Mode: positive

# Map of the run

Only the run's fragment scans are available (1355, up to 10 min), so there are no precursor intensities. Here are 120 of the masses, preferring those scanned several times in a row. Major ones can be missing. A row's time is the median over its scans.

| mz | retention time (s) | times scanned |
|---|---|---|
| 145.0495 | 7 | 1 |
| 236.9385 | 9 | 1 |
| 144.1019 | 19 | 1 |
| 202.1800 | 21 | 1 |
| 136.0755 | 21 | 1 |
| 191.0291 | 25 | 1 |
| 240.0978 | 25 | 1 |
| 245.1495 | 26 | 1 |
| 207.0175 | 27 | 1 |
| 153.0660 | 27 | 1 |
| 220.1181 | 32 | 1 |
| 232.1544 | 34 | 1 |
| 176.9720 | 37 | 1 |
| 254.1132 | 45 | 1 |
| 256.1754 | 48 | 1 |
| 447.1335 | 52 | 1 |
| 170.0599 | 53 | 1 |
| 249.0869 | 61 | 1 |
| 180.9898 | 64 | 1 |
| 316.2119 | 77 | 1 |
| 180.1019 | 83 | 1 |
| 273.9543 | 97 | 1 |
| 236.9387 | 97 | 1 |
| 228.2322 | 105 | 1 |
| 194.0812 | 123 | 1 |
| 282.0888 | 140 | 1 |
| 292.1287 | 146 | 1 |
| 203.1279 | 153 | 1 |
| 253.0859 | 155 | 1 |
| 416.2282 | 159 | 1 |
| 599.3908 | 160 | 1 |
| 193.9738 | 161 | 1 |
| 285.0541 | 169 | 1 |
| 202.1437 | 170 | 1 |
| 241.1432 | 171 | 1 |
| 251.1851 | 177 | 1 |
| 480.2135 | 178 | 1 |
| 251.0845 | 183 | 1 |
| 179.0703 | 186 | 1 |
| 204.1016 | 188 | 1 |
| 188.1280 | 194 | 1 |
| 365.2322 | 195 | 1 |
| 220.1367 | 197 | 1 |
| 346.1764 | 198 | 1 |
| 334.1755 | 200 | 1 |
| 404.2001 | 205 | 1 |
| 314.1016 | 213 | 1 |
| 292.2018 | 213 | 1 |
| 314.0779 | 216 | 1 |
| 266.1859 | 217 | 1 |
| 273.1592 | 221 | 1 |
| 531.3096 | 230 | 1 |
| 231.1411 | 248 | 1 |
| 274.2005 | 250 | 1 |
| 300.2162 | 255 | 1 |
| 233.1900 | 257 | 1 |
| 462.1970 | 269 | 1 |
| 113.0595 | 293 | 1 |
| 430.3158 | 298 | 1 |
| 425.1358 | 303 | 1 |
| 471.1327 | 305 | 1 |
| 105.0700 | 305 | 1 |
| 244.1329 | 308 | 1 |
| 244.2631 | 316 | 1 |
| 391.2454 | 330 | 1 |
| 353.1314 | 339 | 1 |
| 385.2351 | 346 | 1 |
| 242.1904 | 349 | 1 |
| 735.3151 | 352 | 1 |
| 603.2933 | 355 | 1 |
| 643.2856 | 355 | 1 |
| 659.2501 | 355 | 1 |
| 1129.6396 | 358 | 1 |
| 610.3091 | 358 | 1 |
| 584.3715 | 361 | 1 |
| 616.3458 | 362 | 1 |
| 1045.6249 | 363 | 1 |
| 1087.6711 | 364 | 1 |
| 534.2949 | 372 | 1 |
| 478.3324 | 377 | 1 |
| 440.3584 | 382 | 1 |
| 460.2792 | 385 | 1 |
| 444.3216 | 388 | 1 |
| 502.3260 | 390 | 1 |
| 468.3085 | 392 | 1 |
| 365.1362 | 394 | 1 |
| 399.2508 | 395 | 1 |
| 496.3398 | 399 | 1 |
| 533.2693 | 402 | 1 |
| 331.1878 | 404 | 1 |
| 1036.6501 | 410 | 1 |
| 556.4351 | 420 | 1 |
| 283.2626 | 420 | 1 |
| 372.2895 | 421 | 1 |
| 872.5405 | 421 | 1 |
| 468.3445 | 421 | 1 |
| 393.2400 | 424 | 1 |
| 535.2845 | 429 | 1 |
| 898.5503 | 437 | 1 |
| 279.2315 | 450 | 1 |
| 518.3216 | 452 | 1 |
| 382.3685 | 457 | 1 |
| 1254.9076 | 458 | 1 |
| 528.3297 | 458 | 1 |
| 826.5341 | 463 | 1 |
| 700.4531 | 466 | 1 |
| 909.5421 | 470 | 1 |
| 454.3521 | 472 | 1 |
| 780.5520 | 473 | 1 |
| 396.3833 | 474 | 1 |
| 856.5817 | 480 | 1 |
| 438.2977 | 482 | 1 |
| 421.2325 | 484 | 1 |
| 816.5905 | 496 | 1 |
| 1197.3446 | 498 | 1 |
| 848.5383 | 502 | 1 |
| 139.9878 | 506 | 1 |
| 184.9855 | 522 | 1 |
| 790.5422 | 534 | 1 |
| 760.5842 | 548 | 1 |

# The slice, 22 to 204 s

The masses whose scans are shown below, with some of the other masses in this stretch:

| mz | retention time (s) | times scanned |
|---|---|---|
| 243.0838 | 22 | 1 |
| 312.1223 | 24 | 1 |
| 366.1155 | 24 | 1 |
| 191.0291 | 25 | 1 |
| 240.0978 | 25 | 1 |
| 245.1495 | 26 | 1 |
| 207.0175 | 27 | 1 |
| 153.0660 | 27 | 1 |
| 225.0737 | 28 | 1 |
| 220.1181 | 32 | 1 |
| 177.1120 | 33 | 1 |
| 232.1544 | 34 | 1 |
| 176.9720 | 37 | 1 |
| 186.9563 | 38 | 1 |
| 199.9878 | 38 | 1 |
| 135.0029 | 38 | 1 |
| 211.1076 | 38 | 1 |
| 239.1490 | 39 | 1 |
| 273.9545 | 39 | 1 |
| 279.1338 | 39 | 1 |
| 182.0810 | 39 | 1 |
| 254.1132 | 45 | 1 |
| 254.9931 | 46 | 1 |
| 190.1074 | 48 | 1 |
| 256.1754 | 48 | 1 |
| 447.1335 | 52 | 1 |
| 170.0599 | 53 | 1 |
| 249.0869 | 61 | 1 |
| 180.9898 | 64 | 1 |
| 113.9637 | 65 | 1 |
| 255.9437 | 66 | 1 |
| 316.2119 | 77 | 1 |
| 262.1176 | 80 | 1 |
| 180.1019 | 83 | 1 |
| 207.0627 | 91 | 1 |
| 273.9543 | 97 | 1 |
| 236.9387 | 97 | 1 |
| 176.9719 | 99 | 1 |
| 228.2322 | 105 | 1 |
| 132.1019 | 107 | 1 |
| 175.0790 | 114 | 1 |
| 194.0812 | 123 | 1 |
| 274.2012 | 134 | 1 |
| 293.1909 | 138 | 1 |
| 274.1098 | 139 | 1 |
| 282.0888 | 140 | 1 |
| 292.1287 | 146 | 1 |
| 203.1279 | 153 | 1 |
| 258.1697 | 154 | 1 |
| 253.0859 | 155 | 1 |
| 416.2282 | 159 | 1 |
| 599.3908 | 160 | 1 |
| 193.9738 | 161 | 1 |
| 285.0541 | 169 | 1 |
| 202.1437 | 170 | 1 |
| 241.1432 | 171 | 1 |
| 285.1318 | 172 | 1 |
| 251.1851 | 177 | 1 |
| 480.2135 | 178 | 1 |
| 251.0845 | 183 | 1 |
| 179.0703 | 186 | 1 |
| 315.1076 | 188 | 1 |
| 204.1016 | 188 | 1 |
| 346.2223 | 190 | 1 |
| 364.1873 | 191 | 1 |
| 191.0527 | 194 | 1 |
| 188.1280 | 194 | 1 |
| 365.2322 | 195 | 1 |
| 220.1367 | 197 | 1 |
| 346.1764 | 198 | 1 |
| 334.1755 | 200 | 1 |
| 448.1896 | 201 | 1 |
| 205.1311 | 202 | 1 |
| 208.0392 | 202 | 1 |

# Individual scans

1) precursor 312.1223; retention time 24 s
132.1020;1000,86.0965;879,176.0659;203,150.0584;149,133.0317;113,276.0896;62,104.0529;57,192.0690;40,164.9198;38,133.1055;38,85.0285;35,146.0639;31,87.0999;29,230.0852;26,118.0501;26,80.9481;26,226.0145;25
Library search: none. Ranked ion formulas (unconfirmed): C10H22N3O6S+ 0.36; C18H18NO4+ 0.14. Fragments with one fitting formula: 132.1020 C6H14NO2+, 86.0965 C5H12N+.

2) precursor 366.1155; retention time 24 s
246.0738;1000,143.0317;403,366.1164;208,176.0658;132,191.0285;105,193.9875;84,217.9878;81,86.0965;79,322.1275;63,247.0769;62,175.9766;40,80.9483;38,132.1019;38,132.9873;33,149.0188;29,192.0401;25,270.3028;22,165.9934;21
Tentative composition C15H21NNaO8+. A better scan would help confirm this.

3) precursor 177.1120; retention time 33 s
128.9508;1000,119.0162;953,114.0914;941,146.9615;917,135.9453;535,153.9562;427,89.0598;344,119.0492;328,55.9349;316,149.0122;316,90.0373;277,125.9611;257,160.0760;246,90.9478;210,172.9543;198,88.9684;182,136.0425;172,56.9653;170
Likely inorganic or metal-containing ion. A better scan would help confirm this.

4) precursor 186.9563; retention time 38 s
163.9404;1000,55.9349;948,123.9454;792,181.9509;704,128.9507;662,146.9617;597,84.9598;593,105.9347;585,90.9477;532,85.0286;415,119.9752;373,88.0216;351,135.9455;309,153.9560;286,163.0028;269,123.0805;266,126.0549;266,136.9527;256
Likely inorganic or metal-containing ion.

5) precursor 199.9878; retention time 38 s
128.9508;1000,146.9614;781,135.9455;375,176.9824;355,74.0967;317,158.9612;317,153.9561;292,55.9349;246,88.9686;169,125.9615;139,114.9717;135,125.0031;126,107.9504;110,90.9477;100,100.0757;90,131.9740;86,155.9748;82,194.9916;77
Likely inorganic or metal-containing ion.

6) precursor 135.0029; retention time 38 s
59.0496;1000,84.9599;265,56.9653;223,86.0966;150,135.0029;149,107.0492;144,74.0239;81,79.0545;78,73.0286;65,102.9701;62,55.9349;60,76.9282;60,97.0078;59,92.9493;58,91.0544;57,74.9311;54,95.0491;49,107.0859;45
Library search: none. No formula scored well.

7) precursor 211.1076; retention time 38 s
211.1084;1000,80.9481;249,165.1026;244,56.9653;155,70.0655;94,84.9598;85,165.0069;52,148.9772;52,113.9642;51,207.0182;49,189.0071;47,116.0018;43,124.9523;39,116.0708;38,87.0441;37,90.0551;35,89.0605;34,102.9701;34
Tentative composition C10H15N2O3+.

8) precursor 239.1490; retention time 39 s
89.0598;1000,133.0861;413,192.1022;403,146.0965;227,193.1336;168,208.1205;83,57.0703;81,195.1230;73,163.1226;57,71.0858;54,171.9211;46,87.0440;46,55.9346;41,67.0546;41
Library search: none. No formula scored well. Fragments with one fitting formula: 163.1226 C10H15N2+, 133.0861 C6H13O3+, 89.0598 C4H9O2+, 71.0858 C5H11+, 57.0703 C4H9+.

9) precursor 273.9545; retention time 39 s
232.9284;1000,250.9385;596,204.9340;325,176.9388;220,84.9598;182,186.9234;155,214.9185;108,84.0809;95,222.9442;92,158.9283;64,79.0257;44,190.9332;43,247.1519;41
Likely inorganic or metal-containing ion.

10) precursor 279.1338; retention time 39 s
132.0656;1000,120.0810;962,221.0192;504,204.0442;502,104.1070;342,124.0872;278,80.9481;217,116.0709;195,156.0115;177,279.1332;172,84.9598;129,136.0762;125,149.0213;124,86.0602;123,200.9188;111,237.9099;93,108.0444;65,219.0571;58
Tentatively NC(Cc1ccccc1)C(=O)N1CC(O)CC1C(=O)O or a related isomer (C14H18N2O4, [M+H]+). Likely class: Carboxylic acids and derivatives.

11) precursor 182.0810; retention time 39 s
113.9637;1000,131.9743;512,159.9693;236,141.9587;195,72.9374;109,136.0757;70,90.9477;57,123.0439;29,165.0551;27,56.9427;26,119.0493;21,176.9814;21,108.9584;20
Composition C9H12NO3+; not identified further. Much of the strong signal is not assigned to this ion.

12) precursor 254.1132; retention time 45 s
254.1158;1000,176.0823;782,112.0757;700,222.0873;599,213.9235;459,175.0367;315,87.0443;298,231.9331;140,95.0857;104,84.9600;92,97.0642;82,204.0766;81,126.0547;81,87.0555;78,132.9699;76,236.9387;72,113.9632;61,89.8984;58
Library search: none. Ranked ion formulas (unconfirmed): C11H16N3O4+ 0.72. Losses from the precursor: CH4O to 222.0873. Fragments with one fitting formula: 126.0547 C6H8NO2+, 112.0757 C6H10NO+, 95.0857 C7H11+, 87.0555 C3H7N2O+, 87.0443 C4H7O2+.

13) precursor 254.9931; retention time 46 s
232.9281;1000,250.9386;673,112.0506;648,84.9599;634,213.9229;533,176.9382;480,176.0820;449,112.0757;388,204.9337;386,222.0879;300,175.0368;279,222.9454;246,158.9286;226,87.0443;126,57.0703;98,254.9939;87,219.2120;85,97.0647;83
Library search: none. No formula scored well. Losses from the precursor: SO3 to 175.0368.

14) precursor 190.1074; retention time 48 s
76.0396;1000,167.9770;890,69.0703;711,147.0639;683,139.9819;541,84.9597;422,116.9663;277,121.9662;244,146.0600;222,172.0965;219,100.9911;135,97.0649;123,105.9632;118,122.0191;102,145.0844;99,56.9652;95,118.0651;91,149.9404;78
Peaks explained: 172.0965 C8H14NO3+, 118.0651 C8H8N+, 97.0649 C6H9O+, 76.0396 C2H6NO2+, 69.0703 C5H9+. Composition C8H16NO4+; not identified further. Much of the strong signal is not assigned to this ion.

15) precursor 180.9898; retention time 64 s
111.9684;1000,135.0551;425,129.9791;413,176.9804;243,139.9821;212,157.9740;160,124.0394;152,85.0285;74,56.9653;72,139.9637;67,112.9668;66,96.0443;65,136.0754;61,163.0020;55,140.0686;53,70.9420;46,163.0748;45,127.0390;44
Likely inorganic or metal-containing ion.

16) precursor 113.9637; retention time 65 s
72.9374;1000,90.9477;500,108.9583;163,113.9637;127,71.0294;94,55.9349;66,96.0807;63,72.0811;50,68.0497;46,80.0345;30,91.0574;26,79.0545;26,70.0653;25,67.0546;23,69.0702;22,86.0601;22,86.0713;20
Reads as iron adduct ion (FeC2H4NO+).

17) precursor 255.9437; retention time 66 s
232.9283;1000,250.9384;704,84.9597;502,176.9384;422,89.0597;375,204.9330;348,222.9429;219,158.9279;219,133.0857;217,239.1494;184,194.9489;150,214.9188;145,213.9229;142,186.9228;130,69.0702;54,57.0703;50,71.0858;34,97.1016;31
Likely inorganic or metal-containing ion.

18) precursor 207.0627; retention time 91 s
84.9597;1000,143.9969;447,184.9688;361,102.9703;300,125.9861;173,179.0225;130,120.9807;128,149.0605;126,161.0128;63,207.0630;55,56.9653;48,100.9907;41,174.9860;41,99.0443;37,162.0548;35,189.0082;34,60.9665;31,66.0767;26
Composition C9H12NaO4+; not identified further. This ion alone may not settle the call. Much of the strong signal is not assigned to this ion.

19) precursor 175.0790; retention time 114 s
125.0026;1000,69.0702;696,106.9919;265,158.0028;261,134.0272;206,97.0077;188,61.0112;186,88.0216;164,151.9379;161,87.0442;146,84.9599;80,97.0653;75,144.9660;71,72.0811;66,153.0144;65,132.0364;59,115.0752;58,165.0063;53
Tentative composition C8H15O2S+. This spectrum alone may not be enough to confirm it. Much of the strong signal is not assigned to this ion.

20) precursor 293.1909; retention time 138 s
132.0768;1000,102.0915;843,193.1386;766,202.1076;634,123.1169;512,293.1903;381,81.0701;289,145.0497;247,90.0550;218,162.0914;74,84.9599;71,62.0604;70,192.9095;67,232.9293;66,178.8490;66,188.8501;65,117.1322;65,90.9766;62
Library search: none. No formula scored well. Fragments with one fitting formula: 123.1169 C9H15+, 102.0915 C5H12NO+, 90.0550 C3H8NO2+, 81.0701 C6H9+, 62.0604 C2H8NO+.

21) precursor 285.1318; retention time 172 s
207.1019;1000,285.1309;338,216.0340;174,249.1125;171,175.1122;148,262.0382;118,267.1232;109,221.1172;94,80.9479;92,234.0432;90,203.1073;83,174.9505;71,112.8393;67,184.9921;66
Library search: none. Ranked ion formulas (unconfirmed): C13H18N4NaO2+ 0.08.

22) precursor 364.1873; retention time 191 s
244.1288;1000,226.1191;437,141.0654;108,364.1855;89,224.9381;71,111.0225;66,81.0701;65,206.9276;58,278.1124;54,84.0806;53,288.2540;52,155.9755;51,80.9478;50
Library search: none. Ranked ion formulas (unconfirmed): C18H26N3O5+ 0.18. Fragments with one fitting formula: 141.0654 C6H9N2O2+, 84.0806 C5H10N+, 81.0701 C6H9+.

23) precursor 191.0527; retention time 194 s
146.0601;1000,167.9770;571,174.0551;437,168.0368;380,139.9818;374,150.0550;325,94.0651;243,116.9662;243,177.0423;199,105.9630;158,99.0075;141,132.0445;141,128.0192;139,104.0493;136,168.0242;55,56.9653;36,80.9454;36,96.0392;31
Reads as calcium adduct ion (CaC5H15N2OS+).

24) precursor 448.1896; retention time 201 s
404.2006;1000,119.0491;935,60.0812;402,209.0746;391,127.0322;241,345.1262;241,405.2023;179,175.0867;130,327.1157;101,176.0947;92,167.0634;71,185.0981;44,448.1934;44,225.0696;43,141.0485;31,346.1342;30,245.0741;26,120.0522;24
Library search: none. Ranked ion formulas (unconfirmed): C22H30N3O5S+ 0.65. The first would be C22H29N3O5S as [M+H]+. Assuming C22H30N3O5S+: fragments: 404.2006 C21H30N3O3S+, 345.1262 C18H21N2O3S+, 209.0746 C10H13N2OS+, 127.0322 C5H7N2S+, 119.0491 C8H7O+, 60.0812 C3H10N+. Losses from the precursor: CO2 to 404.2006.

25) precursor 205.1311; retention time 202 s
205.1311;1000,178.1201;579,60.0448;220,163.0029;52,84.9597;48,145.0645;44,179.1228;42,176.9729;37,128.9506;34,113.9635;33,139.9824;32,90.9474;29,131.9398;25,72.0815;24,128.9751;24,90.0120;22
Composition C10H18N2NaO+; not identified further. A better scan would help confirm this.

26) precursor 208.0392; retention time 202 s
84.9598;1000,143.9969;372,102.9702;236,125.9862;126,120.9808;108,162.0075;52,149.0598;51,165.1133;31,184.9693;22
Reads as calcium adduct ion (CaC7H10N3O2+).

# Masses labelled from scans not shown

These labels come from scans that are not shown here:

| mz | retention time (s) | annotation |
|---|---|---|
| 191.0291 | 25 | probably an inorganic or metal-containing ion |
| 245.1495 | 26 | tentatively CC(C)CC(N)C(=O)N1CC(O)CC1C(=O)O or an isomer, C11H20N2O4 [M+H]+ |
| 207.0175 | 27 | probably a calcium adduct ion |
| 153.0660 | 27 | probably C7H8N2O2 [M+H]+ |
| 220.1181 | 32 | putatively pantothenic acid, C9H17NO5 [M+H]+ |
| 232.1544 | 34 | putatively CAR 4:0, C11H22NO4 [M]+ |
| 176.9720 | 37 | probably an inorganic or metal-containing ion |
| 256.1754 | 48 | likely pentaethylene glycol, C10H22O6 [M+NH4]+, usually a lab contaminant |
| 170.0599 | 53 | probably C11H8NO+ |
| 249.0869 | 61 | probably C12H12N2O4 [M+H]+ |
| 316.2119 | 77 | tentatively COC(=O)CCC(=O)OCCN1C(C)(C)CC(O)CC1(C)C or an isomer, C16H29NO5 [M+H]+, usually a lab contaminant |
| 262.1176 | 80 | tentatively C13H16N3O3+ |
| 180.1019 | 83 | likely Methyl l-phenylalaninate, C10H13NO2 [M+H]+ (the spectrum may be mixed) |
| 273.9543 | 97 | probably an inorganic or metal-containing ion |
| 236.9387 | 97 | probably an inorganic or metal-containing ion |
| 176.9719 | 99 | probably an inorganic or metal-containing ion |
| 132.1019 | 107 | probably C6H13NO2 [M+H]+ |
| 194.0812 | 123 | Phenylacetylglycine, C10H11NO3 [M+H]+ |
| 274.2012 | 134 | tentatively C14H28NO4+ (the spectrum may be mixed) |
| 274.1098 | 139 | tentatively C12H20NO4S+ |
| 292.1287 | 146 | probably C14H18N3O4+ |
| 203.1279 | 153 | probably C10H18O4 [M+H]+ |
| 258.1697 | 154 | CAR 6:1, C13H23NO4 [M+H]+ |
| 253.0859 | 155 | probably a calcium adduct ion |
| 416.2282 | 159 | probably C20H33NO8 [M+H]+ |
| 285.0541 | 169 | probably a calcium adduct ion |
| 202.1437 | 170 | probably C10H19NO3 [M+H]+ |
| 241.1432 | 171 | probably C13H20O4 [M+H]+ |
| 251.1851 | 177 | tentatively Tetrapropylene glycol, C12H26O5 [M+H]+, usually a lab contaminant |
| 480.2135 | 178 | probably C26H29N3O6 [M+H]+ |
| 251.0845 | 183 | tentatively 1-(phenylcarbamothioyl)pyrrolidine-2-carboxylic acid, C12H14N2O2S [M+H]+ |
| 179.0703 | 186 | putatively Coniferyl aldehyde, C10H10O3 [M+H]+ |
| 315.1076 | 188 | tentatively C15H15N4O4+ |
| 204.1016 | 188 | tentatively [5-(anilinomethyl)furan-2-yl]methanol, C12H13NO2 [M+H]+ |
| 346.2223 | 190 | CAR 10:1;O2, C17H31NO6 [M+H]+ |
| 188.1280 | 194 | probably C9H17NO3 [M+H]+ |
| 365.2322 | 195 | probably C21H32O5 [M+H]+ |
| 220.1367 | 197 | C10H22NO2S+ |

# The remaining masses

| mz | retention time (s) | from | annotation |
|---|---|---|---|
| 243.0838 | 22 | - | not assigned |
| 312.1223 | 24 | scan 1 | not assigned |
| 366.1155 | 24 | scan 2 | tentatively C15H21NNaO8+ |
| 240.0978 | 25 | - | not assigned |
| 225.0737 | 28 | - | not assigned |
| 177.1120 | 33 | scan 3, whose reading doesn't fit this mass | not assigned |
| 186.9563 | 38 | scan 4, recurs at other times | probably an inorganic or metal-containing ion (perhaps background, or a peak's tail) |
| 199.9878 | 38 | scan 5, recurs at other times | probably an inorganic or metal-containing ion (perhaps background, or a peak's tail) |
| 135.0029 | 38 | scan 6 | not assigned |
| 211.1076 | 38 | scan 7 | tentatively C10H15N2O3+ |
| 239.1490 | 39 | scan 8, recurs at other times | not assigned (perhaps background, or a peak's tail) |
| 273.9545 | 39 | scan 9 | probably an inorganic or metal-containing ion |
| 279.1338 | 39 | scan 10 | tentatively NC(Cc1ccccc1)C(=O)N1CC(O)CC1C(=O)O or an isomer, C14H18N2O4 [M+H]+ |
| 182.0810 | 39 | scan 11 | probably C9H12NO3+ (the spectrum may be mixed) |
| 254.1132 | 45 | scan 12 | not assigned |
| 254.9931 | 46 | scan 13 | not assigned |
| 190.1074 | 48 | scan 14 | probably C8H16NO4+ (the spectrum may be mixed) |
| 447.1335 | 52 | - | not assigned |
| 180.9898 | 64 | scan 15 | probably an inorganic or metal-containing ion |
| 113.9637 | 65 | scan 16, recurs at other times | probably an iron adduct ion (perhaps background, or a peak's tail) |
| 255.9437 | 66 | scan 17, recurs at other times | probably an inorganic or metal-containing ion (perhaps background, or a peak's tail) |
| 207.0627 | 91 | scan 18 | probably C9H12NaO4+ (the spectrum may be mixed) |
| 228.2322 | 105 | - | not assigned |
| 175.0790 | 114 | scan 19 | tentatively C8H15O2S+ (the spectrum may be mixed) |
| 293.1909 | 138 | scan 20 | not assigned |
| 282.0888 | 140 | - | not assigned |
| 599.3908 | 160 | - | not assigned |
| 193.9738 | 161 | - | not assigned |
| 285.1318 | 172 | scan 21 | not assigned |
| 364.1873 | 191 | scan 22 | not assigned |
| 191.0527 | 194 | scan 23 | probably a calcium adduct ion |
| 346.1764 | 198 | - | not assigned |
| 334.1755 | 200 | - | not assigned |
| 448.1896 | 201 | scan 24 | not assigned |
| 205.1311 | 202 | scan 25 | probably C10H18N2NaO+ |
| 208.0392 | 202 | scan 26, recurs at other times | probably a calcium adduct ion (perhaps background, or a peak's tail) |